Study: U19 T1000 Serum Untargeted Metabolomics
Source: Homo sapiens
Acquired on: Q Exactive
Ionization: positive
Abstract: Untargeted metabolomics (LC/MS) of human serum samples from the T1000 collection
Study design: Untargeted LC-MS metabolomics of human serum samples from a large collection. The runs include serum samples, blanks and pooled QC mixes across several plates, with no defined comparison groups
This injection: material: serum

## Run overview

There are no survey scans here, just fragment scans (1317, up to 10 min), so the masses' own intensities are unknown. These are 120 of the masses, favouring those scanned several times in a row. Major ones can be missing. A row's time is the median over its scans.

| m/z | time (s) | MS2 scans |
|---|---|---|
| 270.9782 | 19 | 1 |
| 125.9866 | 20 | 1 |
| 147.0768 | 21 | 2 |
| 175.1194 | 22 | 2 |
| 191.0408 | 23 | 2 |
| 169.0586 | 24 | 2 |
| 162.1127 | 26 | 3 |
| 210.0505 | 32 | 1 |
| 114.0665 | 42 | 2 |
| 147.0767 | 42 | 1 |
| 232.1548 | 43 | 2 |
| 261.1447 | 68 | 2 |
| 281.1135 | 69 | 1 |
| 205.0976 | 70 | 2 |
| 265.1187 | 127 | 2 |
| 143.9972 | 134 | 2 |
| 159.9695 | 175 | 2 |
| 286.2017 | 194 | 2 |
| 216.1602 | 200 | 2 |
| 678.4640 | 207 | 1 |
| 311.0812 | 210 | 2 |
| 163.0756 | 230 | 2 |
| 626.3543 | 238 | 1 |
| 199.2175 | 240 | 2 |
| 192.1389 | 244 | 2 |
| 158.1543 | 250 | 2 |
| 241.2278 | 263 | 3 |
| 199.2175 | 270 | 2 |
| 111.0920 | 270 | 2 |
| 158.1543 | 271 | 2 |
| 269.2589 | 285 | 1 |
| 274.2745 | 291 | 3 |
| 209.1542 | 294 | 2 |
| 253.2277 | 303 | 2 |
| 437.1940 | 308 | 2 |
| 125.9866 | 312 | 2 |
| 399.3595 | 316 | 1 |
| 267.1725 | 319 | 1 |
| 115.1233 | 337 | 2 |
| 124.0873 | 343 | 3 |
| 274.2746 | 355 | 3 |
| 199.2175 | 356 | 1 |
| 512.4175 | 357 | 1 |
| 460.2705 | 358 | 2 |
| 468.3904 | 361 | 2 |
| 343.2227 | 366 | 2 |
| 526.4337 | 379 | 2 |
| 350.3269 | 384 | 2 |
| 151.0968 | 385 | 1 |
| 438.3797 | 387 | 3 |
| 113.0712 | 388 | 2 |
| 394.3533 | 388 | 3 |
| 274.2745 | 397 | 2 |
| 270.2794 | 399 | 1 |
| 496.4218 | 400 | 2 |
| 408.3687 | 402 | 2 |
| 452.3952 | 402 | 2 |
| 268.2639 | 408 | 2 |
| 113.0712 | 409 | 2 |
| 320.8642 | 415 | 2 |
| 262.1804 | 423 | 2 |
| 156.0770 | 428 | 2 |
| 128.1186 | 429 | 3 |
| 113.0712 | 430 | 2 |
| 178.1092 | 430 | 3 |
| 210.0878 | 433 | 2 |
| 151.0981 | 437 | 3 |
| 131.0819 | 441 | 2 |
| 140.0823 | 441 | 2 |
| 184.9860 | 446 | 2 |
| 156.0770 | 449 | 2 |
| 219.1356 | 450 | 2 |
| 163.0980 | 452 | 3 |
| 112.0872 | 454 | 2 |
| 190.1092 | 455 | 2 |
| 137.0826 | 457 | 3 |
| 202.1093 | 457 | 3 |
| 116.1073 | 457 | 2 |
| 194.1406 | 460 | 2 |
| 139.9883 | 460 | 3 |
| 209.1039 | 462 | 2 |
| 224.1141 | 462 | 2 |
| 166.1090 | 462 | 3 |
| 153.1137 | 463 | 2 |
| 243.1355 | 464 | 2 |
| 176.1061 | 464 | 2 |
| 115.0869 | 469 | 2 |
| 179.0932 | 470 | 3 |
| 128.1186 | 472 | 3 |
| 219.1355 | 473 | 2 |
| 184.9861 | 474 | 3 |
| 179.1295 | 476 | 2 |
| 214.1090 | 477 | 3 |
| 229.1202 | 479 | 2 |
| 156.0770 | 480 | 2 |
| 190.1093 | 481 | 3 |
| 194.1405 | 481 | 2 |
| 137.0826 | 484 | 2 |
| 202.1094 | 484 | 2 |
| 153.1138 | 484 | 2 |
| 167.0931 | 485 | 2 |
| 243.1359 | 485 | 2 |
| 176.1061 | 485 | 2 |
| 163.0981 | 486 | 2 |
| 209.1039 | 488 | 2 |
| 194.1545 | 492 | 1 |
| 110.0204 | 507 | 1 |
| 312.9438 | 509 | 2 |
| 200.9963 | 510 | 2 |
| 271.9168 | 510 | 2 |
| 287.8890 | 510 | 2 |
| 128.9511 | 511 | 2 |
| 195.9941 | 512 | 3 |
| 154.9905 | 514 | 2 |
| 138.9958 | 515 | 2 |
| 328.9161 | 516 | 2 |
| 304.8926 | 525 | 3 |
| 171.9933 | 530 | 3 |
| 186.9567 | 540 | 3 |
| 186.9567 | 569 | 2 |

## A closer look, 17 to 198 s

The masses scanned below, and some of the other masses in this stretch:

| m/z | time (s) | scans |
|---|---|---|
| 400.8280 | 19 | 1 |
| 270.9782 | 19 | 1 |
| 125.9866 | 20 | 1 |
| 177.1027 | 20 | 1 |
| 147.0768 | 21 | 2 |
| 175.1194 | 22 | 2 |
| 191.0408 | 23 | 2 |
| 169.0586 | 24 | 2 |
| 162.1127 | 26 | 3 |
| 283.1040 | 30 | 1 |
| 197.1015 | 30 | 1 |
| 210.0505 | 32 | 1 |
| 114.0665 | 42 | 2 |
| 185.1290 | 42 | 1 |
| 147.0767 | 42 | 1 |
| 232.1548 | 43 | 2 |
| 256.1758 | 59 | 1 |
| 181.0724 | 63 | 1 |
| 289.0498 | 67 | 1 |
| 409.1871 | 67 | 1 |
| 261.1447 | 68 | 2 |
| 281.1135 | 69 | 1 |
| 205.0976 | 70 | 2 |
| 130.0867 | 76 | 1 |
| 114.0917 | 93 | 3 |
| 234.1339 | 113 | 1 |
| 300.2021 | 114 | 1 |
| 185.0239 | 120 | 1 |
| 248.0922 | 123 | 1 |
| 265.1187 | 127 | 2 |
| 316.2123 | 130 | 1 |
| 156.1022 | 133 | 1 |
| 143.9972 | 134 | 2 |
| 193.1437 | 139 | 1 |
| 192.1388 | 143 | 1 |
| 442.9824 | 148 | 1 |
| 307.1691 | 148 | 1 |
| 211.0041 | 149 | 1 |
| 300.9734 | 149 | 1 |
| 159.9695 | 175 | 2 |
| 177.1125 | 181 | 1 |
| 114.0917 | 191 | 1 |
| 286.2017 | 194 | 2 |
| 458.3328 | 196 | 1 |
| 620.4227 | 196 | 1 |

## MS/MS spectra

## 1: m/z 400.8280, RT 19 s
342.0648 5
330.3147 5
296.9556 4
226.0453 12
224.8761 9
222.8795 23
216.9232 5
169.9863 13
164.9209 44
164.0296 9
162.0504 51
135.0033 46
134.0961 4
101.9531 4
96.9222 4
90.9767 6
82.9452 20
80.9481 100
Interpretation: Reads as inorganic or metal-containing ion. Confidence 0.80.

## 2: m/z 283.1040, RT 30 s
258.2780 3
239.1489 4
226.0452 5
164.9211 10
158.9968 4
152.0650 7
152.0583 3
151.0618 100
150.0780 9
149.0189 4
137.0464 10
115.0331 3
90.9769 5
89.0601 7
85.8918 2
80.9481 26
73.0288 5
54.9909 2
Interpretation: Ion C11H15N4O5+, likely [M+H]+ of C11H14N4O5; structure open. Confidence 0.73.
Fragment ions: m/z 73.0288 C3H5O2+; m/z 89.0601 C4H9O2+; m/z 137.0464 C5H5N4O+; m/z 151.0618 C6H7N4O+
Structure candidates for C11H14N4O5 [M+H]+, most likely first: 0.20 1-Methylinosine, Cn1cnc2c(ncn2C2OC(CO)C(O)C2O)c1=O; 0.15 6-O-methylinosine, COc1ncnc2c1ncn2C1OC(CO)C(O)C1O; 0.03 Cn1cnc(=O)c2ncn(C3OC(CO)C(O)C3O)c21; 0.03 dehydrocoformycin, O=C1CNC=Nc2c1ncn2C1OC(CO)C(O)C1O; 0.59 something else

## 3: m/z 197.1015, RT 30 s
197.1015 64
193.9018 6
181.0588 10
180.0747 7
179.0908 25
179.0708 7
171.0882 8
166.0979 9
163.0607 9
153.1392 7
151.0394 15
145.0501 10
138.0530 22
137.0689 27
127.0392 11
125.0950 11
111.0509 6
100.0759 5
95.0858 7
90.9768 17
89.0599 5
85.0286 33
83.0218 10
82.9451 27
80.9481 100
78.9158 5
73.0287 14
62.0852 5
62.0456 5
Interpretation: Composition C6H14N4NaO2+; not identified further. This ion alone may not settle the call.

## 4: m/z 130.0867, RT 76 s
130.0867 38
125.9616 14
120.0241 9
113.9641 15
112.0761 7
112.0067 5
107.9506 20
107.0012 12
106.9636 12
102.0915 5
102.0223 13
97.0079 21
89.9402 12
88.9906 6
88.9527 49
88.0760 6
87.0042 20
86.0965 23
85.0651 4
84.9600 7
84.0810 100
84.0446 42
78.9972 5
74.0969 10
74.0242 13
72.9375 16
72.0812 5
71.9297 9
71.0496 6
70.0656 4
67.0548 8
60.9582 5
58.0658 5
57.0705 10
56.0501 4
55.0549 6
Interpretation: Ion C6H12NO2+, likely [M+H]+ of C6H11NO2; structure open.

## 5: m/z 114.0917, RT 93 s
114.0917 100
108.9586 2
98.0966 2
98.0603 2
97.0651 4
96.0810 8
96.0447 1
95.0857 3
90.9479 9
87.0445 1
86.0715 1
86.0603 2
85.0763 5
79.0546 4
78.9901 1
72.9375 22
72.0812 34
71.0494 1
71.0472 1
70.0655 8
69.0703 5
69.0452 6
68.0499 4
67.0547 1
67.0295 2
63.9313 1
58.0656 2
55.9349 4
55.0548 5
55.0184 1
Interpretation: Ion C6H12NO+, likely [M+H]+ of C6H11NO; structure open. Confidence 0.78.
Fragment ions: m/z 55.0548 C4H7+; m/z 58.0656 C3H8N+; m/z 67.0547 C5H7+; m/z 68.0499 C4H6N+; m/z 69.0703 C5H9+; m/z 70.0655 C4H8N+; m/z 72.0812 C4H10N+; m/z 79.0546 C6H7+; m/z 86.0603 C4H8NO+; m/z 96.0810 C6H10N+; m/z 97.0651 C6H9O+; m/z 98.0603 C5H8NO+; m/z 114.0917 precursor
Structure candidates for C6H11NO [M+H]+, most likely first: 0.25 Caprolactam, OC1=NCCCCC1; 0.05 3-iminohexan-2-one, CCCC(=N)C(C)=O; 0.70 something else

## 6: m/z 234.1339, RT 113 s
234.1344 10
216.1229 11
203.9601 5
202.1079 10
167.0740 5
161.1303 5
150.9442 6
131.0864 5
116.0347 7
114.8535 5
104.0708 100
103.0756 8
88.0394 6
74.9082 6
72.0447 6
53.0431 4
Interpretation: Tentatively Methyl pantothenate, COC(=O)CCNC(=O)C(O)C(C)(C)CO (C10H19NO5, [M+H]+). Confidence 0.63.
Fragment ions: m/z 72.0447 C3H6NO+; m/z 88.0394 C3H6NO2+; m/z 103.0756 C5H11O2+; m/z 104.0708 C4H10NO2+; m/z 116.0347 C4H6NO3+; m/z 202.1079 C9H16NO4+; m/z 216.1229 C10H18NO4+; m/z 234.1344 precursor
Structure candidates for C10H19NO5 [M+H]+, most likely first: 0.63 Methyl pantothenate, COC(=O)CCNC(=O)C(O)C(C)(C)CO; 0.37 something else

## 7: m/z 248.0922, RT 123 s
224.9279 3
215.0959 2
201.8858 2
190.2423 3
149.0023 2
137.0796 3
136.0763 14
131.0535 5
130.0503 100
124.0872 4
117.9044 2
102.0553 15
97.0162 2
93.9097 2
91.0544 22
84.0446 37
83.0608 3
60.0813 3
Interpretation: [M+H-H2O]+ of C13H15NO5; a weak lead is N-Phenylacetylglutamic acid, O=C(O)CCC(NC(=O)Cc1ccccc1)C(=O)O or something close to it. Confidence 0.62. Likely class: Carboxylic acids and derivatives.
Fragment ions: m/z 84.0446 C4H6NO+; m/z 91.0544 C7H7+; m/z 102.0553 C4H8NO2+; m/z 130.0503 C5H8NO3+; m/z 136.0763 C8H10NO+
Structure candidates for C13H15NO5 [M+H-H2O]+, most likely first: 0.44 N-Phenylacetylglutamic acid, O=C(O)CCC(NC(=O)Cc1ccccc1)C(=O)O; 0.56 something else

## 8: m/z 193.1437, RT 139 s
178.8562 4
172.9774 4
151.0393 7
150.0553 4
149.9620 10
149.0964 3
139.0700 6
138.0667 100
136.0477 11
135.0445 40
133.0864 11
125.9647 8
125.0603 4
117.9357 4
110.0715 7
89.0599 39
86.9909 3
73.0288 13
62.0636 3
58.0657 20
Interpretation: Composition C9H21O4+; not identified further. A better scan would help confirm this. Some main peaks are unassigned, so the spectrum may be mixed.

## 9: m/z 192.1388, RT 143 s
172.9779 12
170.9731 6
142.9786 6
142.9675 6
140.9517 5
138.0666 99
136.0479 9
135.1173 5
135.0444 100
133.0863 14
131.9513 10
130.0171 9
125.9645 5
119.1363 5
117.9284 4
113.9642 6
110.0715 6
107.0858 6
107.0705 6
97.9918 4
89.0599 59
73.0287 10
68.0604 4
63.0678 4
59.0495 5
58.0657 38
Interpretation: Ion formula probably C12H18NO+. This spectrum alone may not be enough to confirm it. Some main peaks are unassigned, so the spectrum may be mixed.

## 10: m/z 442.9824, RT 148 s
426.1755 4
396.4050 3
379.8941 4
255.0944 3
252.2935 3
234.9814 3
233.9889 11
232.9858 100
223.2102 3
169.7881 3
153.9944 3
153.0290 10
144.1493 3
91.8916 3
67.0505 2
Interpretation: Reads as inorganic or metal-containing ion. Confidence 0.80.

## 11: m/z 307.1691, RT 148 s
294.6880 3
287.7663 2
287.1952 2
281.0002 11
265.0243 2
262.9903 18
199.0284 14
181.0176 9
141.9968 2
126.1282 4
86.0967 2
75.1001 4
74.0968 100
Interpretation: Small ions: 74.0968 C4H12N+. Tentative formulas, best first: C13H27N2O4S+ 0.09.

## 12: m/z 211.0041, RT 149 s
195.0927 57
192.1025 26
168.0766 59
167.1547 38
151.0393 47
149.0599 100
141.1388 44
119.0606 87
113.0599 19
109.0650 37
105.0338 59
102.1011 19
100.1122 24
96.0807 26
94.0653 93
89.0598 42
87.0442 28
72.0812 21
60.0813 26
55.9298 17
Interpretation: No confident match or formula.

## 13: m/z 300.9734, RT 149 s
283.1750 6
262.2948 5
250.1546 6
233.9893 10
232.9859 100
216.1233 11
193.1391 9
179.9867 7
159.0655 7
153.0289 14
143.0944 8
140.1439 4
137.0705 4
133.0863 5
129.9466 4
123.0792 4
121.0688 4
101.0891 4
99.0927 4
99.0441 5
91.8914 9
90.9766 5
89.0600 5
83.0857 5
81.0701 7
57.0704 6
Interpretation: Reads as inorganic or metal-containing ion. A better scan would help confirm this. Confidence 0.78.

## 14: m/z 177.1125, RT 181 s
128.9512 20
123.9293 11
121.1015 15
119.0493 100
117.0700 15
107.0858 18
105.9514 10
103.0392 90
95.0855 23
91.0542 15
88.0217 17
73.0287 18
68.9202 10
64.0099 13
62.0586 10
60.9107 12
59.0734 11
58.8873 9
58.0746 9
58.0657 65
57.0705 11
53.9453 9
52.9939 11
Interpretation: Ion formula probably C8H17O4+. Some main peaks are unassigned, so the spectrum may be mixed.

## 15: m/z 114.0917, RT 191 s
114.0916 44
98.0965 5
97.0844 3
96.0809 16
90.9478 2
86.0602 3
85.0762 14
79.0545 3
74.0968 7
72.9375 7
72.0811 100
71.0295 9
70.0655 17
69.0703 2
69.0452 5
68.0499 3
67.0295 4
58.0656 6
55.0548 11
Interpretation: Ion C6H12NO+, likely [M+H]+ of C6H11NO; structure open. Confidence 0.87.
Fragment ions: m/z 55.0548 C4H7+; m/z 58.0656 C3H8N+; m/z 70.0655 C4H8N+; m/z 72.0811 C4H10N+; m/z 96.0809 C6H10N+; m/z 114.0916 precursor
Structure candidates for C6H11NO [M+H]+, most likely first: 0.08 3-iminohexan-2-one, CCCC(=N)C(C)=O; 0.05 2-Acetylpyrrolidine, CC(=O)C1CCCN1; 0.03 5-iminohexan-2-one, CC(=N)CCC(C)=O; 0.84 something else

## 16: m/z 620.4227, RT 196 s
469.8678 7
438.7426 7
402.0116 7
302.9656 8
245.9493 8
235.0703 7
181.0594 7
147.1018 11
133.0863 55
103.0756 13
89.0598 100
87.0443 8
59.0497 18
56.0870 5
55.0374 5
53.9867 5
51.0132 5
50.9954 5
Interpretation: Ion C28H62NO13+, likely [M+NH4]+ of C28H58O13; structure open. Confidence 0.80.
Fragment ions: m/z 59.0497 C3H7O+; m/z 87.0443 C4H7O2+; m/z 89.0598 C4H9O2+; m/z 103.0756 C5H11O2+; m/z 133.0863 C6H13O3+; m/z 147.1018 C7H15O3+
Structure candidates for C28H58O13 [M+NH4]+, most likely first: 0.10 COCCOCCOCCOCCOCCOCCOCCOCCOCCOCCOCCOCCOC(C)C; 0.90 something else

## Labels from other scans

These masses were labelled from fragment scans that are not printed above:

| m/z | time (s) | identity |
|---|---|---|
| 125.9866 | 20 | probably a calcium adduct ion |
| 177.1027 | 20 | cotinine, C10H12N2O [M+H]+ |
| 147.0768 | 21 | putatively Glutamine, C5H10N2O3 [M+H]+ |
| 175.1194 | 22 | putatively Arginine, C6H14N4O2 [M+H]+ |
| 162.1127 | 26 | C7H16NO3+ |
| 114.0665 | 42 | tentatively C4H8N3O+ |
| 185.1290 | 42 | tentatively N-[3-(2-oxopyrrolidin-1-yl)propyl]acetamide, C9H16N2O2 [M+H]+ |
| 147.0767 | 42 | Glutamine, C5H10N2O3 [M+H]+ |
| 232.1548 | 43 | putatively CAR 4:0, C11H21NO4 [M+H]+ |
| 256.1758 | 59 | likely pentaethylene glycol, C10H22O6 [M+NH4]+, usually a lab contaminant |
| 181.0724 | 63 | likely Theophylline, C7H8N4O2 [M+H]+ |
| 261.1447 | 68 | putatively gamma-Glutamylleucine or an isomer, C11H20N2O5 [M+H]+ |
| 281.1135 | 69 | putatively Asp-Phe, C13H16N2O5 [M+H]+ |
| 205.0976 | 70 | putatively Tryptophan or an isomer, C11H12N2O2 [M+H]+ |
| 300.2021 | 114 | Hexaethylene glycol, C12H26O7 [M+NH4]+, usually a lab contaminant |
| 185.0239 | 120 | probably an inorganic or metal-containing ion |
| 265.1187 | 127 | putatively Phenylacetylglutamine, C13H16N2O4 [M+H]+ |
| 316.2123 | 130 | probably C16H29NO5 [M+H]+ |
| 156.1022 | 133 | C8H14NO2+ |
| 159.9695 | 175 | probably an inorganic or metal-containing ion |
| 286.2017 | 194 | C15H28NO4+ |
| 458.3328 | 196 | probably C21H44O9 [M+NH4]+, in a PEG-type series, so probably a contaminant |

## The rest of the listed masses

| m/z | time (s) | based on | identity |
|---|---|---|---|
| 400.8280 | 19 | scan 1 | probably an inorganic or metal-containing ion |
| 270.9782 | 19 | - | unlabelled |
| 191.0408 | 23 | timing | probably [M+2Na-H]+ of the molecule that gives 147.0768 (putatively Glutamine) |
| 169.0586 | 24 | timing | probably [M+Na]+ of the molecule that gives 147.0768 (putatively Glutamine) |
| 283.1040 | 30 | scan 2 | probably C11H14N4O5 [M+H]+ |
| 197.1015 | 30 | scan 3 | probably C6H14N4NaO2+ |
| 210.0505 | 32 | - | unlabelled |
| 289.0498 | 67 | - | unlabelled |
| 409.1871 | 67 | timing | probably [2M+H]+ of the molecule that gives 205.0976 (putatively Tryptophan or an isomer) |
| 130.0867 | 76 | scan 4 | probably C6H11NO2 [M+H]+ |
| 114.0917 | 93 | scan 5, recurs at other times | probably C6H11NO [M+H]+ (perhaps background, or a peak's tail) |
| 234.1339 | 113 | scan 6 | tentatively Methyl pantothenate, C10H19NO5 [M+H]+ |
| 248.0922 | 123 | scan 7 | tentatively N-Phenylacetylglutamic acid or an isomer, C13H15NO5 [M+H-H2O]+ |
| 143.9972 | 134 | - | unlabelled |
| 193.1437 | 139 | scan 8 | probably C9H21O4+ (the spectrum may be mixed) |
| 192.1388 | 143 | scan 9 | tentatively C12H18NO+ (the spectrum may be mixed) |
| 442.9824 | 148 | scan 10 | probably an inorganic or metal-containing ion |
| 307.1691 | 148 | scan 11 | unlabelled |
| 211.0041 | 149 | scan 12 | unlabelled |
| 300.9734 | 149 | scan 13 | probably an inorganic or metal-containing ion |
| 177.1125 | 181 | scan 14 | tentatively C8H17O4+ (the spectrum may be mixed) |
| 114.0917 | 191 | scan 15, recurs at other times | probably C6H11NO [M+H]+ (perhaps background, or a peak's tail) |
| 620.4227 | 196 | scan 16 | probably C28H58O13 [M+NH4]+, in a PEG-type series, so probably a contaminant |

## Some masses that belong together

- At 21 s, 3 masses probably come from one molecule, putatively Glutamine (C5H10N2O3): 147.0768 [M+H]+, 169.0586 [M+Na]+ and 191.0408 [M+2Na-H]+.
- At 70 s, 2 masses probably come from one molecule, putatively Tryptophan or an isomer (C11H12N2O2): 205.0976 [M+H]+ and 409.1871 [2M+H]+.